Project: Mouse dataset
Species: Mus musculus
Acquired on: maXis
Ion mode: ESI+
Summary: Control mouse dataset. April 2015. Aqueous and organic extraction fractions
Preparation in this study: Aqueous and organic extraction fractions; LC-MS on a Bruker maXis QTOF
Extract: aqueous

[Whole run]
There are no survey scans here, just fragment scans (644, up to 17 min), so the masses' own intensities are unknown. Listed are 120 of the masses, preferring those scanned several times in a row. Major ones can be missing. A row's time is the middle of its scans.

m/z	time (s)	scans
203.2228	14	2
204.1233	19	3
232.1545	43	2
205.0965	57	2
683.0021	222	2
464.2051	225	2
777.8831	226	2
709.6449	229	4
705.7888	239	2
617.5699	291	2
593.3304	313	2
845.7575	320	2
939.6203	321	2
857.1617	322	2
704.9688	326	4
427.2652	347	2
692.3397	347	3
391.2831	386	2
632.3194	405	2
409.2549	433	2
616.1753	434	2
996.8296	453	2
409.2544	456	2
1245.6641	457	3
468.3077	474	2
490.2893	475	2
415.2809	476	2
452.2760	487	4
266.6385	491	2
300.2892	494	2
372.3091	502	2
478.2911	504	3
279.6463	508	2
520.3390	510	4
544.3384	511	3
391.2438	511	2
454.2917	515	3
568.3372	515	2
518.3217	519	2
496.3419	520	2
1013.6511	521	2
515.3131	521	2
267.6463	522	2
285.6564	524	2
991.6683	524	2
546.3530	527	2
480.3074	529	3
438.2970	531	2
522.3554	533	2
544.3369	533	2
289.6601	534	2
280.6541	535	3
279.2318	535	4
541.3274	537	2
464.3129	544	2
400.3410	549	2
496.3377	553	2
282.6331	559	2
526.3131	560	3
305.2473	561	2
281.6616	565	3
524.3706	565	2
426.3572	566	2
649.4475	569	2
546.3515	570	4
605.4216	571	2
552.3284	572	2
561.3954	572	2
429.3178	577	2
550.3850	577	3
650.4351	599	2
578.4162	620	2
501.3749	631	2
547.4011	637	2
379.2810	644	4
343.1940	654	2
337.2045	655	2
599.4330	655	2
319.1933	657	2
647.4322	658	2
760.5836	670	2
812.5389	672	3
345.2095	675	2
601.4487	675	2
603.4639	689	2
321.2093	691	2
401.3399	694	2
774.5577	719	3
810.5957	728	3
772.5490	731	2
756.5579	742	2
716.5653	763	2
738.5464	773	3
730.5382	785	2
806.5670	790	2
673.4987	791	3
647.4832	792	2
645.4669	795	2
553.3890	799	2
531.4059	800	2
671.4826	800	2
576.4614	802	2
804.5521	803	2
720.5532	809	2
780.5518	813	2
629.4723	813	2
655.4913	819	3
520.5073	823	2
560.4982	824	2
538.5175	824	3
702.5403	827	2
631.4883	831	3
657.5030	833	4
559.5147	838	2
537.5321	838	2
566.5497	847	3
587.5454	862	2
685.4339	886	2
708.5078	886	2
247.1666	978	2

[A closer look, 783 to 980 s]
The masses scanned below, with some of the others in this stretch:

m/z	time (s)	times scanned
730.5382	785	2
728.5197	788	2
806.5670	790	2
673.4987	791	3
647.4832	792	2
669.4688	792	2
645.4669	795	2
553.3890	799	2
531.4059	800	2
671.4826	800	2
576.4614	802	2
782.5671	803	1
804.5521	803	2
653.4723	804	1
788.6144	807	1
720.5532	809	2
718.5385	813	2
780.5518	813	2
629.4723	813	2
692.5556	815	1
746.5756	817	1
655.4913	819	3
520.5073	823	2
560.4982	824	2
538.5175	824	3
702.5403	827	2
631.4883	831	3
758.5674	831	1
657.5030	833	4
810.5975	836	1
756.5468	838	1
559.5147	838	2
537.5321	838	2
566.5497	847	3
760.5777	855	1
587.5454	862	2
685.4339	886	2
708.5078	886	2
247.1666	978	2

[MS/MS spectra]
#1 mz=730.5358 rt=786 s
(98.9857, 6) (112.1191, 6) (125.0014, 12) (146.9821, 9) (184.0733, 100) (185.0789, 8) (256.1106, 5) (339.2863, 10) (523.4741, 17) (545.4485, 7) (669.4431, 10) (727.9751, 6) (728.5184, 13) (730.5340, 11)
C40H77NO8P+; most likely C40H76NO8P as [M+H]+. No structure assigned. (p = 0.97).
Assigned peaks: 730.5340: precursor; 339.2863: C21H39O3+; 256.1106: C19H14N+; 184.0733: C5H15NO4P+

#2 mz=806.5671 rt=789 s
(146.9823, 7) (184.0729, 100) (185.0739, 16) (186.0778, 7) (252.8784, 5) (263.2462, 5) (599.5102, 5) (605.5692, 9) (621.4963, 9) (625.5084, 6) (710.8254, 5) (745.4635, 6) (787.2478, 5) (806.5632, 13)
C46H81NO8P+; most likely C46H80NO8P as [M+H]+. No structure assigned. (p = 0.89).
Assigned peaks: 806.5632: precursor; 599.5102: C36H72O4P+; 184.0729: C5H15NO4P+; 146.9823: C4H4O4P+

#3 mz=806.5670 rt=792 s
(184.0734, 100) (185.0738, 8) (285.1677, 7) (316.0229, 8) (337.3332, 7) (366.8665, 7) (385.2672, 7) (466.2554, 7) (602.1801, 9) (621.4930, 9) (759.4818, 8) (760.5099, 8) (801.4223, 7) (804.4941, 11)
Fragments are those of a phosphatidylcholine. Mass fits PC 38:6, C46H80NO8P, as [M+H]+.
Assigned peaks: 466.2554: C21H41NO8P+; 385.2672: C18H42O6P+; 285.1677: C15H25O5+

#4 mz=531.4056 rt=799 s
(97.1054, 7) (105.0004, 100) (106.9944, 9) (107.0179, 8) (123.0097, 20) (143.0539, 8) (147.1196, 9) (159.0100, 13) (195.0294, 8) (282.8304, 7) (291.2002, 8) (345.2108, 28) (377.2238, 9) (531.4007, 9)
Tentatively CCCCCCCCCCCCOC(=O)CCSCCC(=O)OCCCCCCC(O)CCCCC or a related isomer (C30H58O5S, [M+H]+). (p = 0.66).
Assigned peaks: 531.4007: precursor; 159.0100: C6H7O3S+; 147.1196: C8H19S+; 123.0097: C3H7O3S+; 105.0004: C3H5O2S+

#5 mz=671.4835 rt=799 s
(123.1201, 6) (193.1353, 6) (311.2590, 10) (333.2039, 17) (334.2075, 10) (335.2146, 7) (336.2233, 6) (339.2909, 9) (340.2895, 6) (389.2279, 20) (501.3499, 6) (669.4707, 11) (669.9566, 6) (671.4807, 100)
Tentative composition C39H68NaO7+.

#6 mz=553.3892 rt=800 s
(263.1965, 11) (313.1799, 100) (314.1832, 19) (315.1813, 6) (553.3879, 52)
Appears at about the same time as scan 4, and together they fit one molecule, C30H58O5S, as [M+H]+ there and [M+Na]+ here. The ion is then C30H58NaO5S+.
Ranked candidates for C30H58O5S [M+Na]+: Didodecyl 3,3'-sulphinylbispropionate, CCCCCCCCCCCCOC(=O)CC[S+]([O-])CCC(=O)OCCCCCCCCCCCC (0.37); other (0.63)
Assigned peaks: 553.3879: precursor; 263.1965: C15H28NaO2+

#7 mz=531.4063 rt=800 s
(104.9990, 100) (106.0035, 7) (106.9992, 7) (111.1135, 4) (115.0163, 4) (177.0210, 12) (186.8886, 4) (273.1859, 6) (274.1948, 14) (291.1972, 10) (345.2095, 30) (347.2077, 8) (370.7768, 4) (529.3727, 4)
C30H59O5S+; most likely C30H58O5S as [M+H]+. No structure assigned. (p = 0.97). Class: Carboxylic acids and derivatives.
Ranked candidates for C30H58O5S [M+H]+: Didodecyl 3,3'-sulphinylbispropionate, CCCCCCCCCCCCOC(=O)CC[S+]([O-])CCC(=O)OCCCCCCCCCCCC (0.20); CCCCCCCCCCCCOC(=O)CCSCCC(=O)OCCCCCCC(O)CCCCC (0.19); other (0.61)
Assigned peaks: 345.2095: C18H33O4S+; 291.1972: C15H31O3S+; 273.1859: C15H29O2S+; 177.0210: C6H9O4S+; 104.9990: C3H5O2S+

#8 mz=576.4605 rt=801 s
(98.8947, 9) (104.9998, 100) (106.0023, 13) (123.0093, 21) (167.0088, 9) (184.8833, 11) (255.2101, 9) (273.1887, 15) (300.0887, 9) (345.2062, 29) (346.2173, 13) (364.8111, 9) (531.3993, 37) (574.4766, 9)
Tentative composition C32H66NO5S+. This spectrum alone may not be enough to confirm it. (p = 0.53).
Assigned peaks: 273.1887: C15H29O2S+; 255.2101: C19H27+; 123.0093: C3H7O3S+; 104.9998: C3H5O2S+

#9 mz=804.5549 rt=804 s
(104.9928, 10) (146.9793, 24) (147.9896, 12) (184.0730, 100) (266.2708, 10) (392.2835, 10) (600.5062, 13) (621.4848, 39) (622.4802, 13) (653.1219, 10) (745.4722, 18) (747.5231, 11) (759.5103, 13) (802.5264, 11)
C46H79NO8P+; most likely C46H78NO8P as [M+H]+. No structure assigned. (p = 0.84).
Assigned peaks: 759.5103: C44H74NO7P+•; 747.5231: C44H76O7P+; 745.4722: C43H70O8P+; 600.5062: C35H71NO4P+; 184.0730: C5H15NO4P+

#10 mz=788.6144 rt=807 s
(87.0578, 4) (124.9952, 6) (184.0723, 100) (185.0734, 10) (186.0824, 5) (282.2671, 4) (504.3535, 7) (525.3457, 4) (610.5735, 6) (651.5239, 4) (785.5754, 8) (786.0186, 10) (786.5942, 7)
PC 36:1, C44H86NO8P, [M+H]+; phosphatidylcholine by its class-specific fragments.
Assigned peaks: 610.5735: C38H76NO4+; 184.0723: C5H15NO4P+

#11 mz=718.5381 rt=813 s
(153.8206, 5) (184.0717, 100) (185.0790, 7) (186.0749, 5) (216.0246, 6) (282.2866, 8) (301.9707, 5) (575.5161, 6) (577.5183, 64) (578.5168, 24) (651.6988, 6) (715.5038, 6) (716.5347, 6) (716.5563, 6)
Composition C39H77NO8P+; not identified further. (p = 1.00).
Assigned peaks: 577.5183: C37H69O4+; 216.0246: C4H11NO7P+; 185.0790: C9H13O4+; 184.0717: C5H15NO4P+

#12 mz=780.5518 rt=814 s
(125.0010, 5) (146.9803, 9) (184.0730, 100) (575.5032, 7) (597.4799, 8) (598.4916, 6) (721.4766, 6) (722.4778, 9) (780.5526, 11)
Likely the lipid PC 36:5 (C44H78NO8P, [M+H]+). (p = 0.84).
Assigned peaks: 780.5526: precursor; 722.4778: C40H69NO8P+; 721.4766: C41H70O8P+; 184.0730: C5H15NO4P+

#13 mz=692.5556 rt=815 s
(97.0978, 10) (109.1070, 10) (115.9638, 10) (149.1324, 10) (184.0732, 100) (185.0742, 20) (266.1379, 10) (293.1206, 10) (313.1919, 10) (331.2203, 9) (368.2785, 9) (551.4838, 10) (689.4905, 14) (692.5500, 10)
Level 3: PC O-30:0 | C38H78NO7P | [M+H]+.
Assigned peaks: 692.5500: precursor; 368.2785: C21H38NO4+; 266.1379: C14H20NO4+; 184.0732: C5H15NO4P+; 149.1324: C11H17+

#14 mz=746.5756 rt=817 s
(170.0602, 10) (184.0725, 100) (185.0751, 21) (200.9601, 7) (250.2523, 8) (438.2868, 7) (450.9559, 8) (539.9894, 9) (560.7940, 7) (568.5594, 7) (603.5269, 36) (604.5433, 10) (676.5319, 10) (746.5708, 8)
No annotation.

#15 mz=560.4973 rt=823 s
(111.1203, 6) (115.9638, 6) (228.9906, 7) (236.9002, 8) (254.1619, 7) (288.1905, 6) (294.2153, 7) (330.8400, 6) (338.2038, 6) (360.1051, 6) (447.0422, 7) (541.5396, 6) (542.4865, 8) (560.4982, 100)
Composition C34H67NNaO3+; not identified further. This ion alone may not settle the call.

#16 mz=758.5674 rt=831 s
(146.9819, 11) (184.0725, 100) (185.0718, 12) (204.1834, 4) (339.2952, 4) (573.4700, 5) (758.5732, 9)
C42H81NO8P+; most likely C42H80NO8P as [M+H]+. No structure assigned. (p = 0.96).
Assigned peaks: 758.5732: precursor; 184.0725: C5H15NO4P+

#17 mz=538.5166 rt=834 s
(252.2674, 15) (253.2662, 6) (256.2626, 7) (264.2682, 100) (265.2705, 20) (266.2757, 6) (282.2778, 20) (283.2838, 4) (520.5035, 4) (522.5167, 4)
Cer 18:1;O2/16:0, C34H67NO3, [M+H]+; ceramide by its class-specific fragments.
Assigned peaks: 520.5035: C34H66NO2+; 282.2778: C18H36NO+; 264.2682: C18H34N+; 256.2626: C16H34NO+; 252.2674: C17H34N+

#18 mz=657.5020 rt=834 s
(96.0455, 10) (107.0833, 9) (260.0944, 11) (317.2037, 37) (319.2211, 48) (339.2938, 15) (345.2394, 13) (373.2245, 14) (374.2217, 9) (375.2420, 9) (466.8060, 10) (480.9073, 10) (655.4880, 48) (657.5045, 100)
Tentative composition C39H70NaO6+. This spectrum alone may not be enough to confirm it.

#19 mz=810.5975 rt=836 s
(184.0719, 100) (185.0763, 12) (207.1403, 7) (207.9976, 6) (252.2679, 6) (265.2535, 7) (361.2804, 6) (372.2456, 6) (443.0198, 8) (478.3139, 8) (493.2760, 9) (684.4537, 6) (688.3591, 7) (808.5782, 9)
Fragments are those of a phosphatidylcholine. Mass fits PC 38:4, C46H84NO8P, as [M+H]+. Sum composition; the individual chains are not resolved.
Assigned peaks: 684.4537: C37H67NO8P+; 252.2679: C17H34N+; 184.0719: C5H15NO4P+

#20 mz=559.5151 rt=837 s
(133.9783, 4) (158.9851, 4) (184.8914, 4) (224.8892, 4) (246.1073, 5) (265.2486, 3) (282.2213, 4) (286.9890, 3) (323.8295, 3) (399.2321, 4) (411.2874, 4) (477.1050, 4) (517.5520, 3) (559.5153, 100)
Tentative composition C34H68N2NaO2+. This ion alone may not settle the call.

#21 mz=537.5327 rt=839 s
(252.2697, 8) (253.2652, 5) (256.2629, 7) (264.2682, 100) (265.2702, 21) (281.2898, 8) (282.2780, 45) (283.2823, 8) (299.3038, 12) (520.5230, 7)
Tentatively N-(1-amino-3-hydroxyoctadec-4-en-2-yl)hexadecanamide, CCCCCCCCCCCCCC=CC(O)C(CN)NC(=O)CCCCCCCCCCCCCCC or a related isomer (C34H68N2O2, [M+H]+). (p = 0.57).
Assigned peaks: 299.3038: C18H39N2O+; 282.2780: C18H36NO+; 264.2682: C18H34N+; 256.2629: C16H34NO+

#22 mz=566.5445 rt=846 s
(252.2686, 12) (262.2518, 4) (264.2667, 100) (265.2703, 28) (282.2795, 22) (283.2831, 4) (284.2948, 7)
A weak lead: Cer 36:1;O2, C36H71NO3, [M+H]+. (p = 0.64).
Assigned peaks: 284.2948: C18H38NO+; 282.2795: C18H36NO+; 264.2667: C18H34N+; 262.2518: C18H32N+; 252.2686: C17H34N+

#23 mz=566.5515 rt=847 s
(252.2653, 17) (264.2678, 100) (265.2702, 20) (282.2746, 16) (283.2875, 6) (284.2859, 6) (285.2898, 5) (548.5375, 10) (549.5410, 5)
Likely the lipid Cer 36:1;O2 (C36H71NO3, [M+H]+). A better scan would help confirm this. (p = 0.71).
Assigned peaks: 548.5375: C36H70NO2+; 264.2678: C18H34N+

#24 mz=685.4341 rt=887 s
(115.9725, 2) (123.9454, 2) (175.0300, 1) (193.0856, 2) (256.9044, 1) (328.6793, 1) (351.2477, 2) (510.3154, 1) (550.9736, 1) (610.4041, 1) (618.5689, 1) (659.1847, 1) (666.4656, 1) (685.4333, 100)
Composition C42H63NaO4P+; not identified further. This ion alone may not settle the call.

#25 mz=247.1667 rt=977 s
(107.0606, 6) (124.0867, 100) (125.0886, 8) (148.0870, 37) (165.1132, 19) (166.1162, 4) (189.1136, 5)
Tentative composition C12H19N6+. (p = 0.74).
Assigned peaks: 189.1136: C10H13N4+; 165.1132: C8H13N4+; 148.0870: C8H10N3+; 124.0867: C6H10N3+; 107.0606: C6H7N2+

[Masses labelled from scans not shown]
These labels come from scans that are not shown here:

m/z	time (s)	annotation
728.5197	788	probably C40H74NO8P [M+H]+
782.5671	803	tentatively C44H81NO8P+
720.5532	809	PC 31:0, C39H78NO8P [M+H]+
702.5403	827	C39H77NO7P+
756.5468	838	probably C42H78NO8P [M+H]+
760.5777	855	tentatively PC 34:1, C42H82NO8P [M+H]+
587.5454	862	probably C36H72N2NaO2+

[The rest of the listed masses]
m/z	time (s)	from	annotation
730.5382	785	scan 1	probably C40H76NO8P [M+H]+
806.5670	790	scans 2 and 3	PC 38:6, C46H80NO8P [M+H]+
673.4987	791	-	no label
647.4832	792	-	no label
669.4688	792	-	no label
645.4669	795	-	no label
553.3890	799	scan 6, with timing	probably [M+Na]+ of the molecule that gives 531.4059 (tentatively CCCCCCCCCCCCOC(=O)CCSCCC(=O)OCCCCCCC(O)CCCCC or an isomer), usually a lab contaminant
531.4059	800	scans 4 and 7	tentatively CCCCCCCCCCCCOC(=O)CCSCCC(=O)OCCCCCCC(O)CCCCC or an isomer, C30H58O5S [M+H]+, usually a lab contaminant
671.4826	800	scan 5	tentatively C39H68NaO7+
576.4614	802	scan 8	tentatively C32H66NO5S+
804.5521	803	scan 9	probably C46H78NO8P [M+H]+
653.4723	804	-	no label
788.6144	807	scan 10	PC 36:1, C44H86NO8P [M+H]+
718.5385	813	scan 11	C39H77NO8P+
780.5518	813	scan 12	likely PC 36:5, C44H78NO8P [M+H]+
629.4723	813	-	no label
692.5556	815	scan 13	PC O-30:0, C38H78NO7P [M+H]+
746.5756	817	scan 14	no label
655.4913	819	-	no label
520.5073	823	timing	probably [M+H-H2O]+ of the molecule that gives 538.5175 (Cer 18:1;O2/16:0)
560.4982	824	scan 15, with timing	probably [M+Na]+ of the molecule that gives 538.5175 (Cer 18:1;O2/16:0)
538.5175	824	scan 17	Cer 18:1;O2/16:0, C34H67NO3 [M+H]+
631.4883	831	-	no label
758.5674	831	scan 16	probably C42H80NO8P [M+H]+
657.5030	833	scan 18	tentatively C39H70NaO6+
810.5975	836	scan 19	PC 38:4, C46H84NO8P [M+H]+
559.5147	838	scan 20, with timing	probably [M+Na]+ of the molecule that gives 537.5321 (C34H68N2O2)
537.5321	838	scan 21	tentatively N-(1-amino-3-hydroxyoctadec-4-en-2-yl)hexadecanamide or an isomer, C34H68N2O2 [M+H]+
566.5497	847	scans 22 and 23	likely Cer 36:1;O2, C36H71NO3 [M+H]+
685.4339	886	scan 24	probably C42H63NaO4P+
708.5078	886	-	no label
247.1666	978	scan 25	tentatively C12H19N6+

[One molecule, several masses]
- At 800 s, 2 masses probably come from one molecule, tentatively CCCCCCCCCCCCOC(=O)CCSCCC(=O)OCCCCCCC(O)CCCCC or an isomer (C30H58O5S), usually a lab contaminant: 531.4059 [M+H]+ and 553.3890 [M+Na]+.
- At 824 s, 3 masses probably come from one molecule, Cer 18:1;O2/16:0 (C34H67NO3): 538.5175 [M+H]+, 560.4982 [M+Na]+ and 520.5073 [M+H-H2O]+.
- At 838 s, 2 masses probably come from one molecule, tentatively N-(1-amino-3-hydroxyoctadec-4-en-2-yl)hexadecanamide or an isomer (C34H68N2O2): 537.5321 [M+H]+ and 559.5147 [M+Na]+.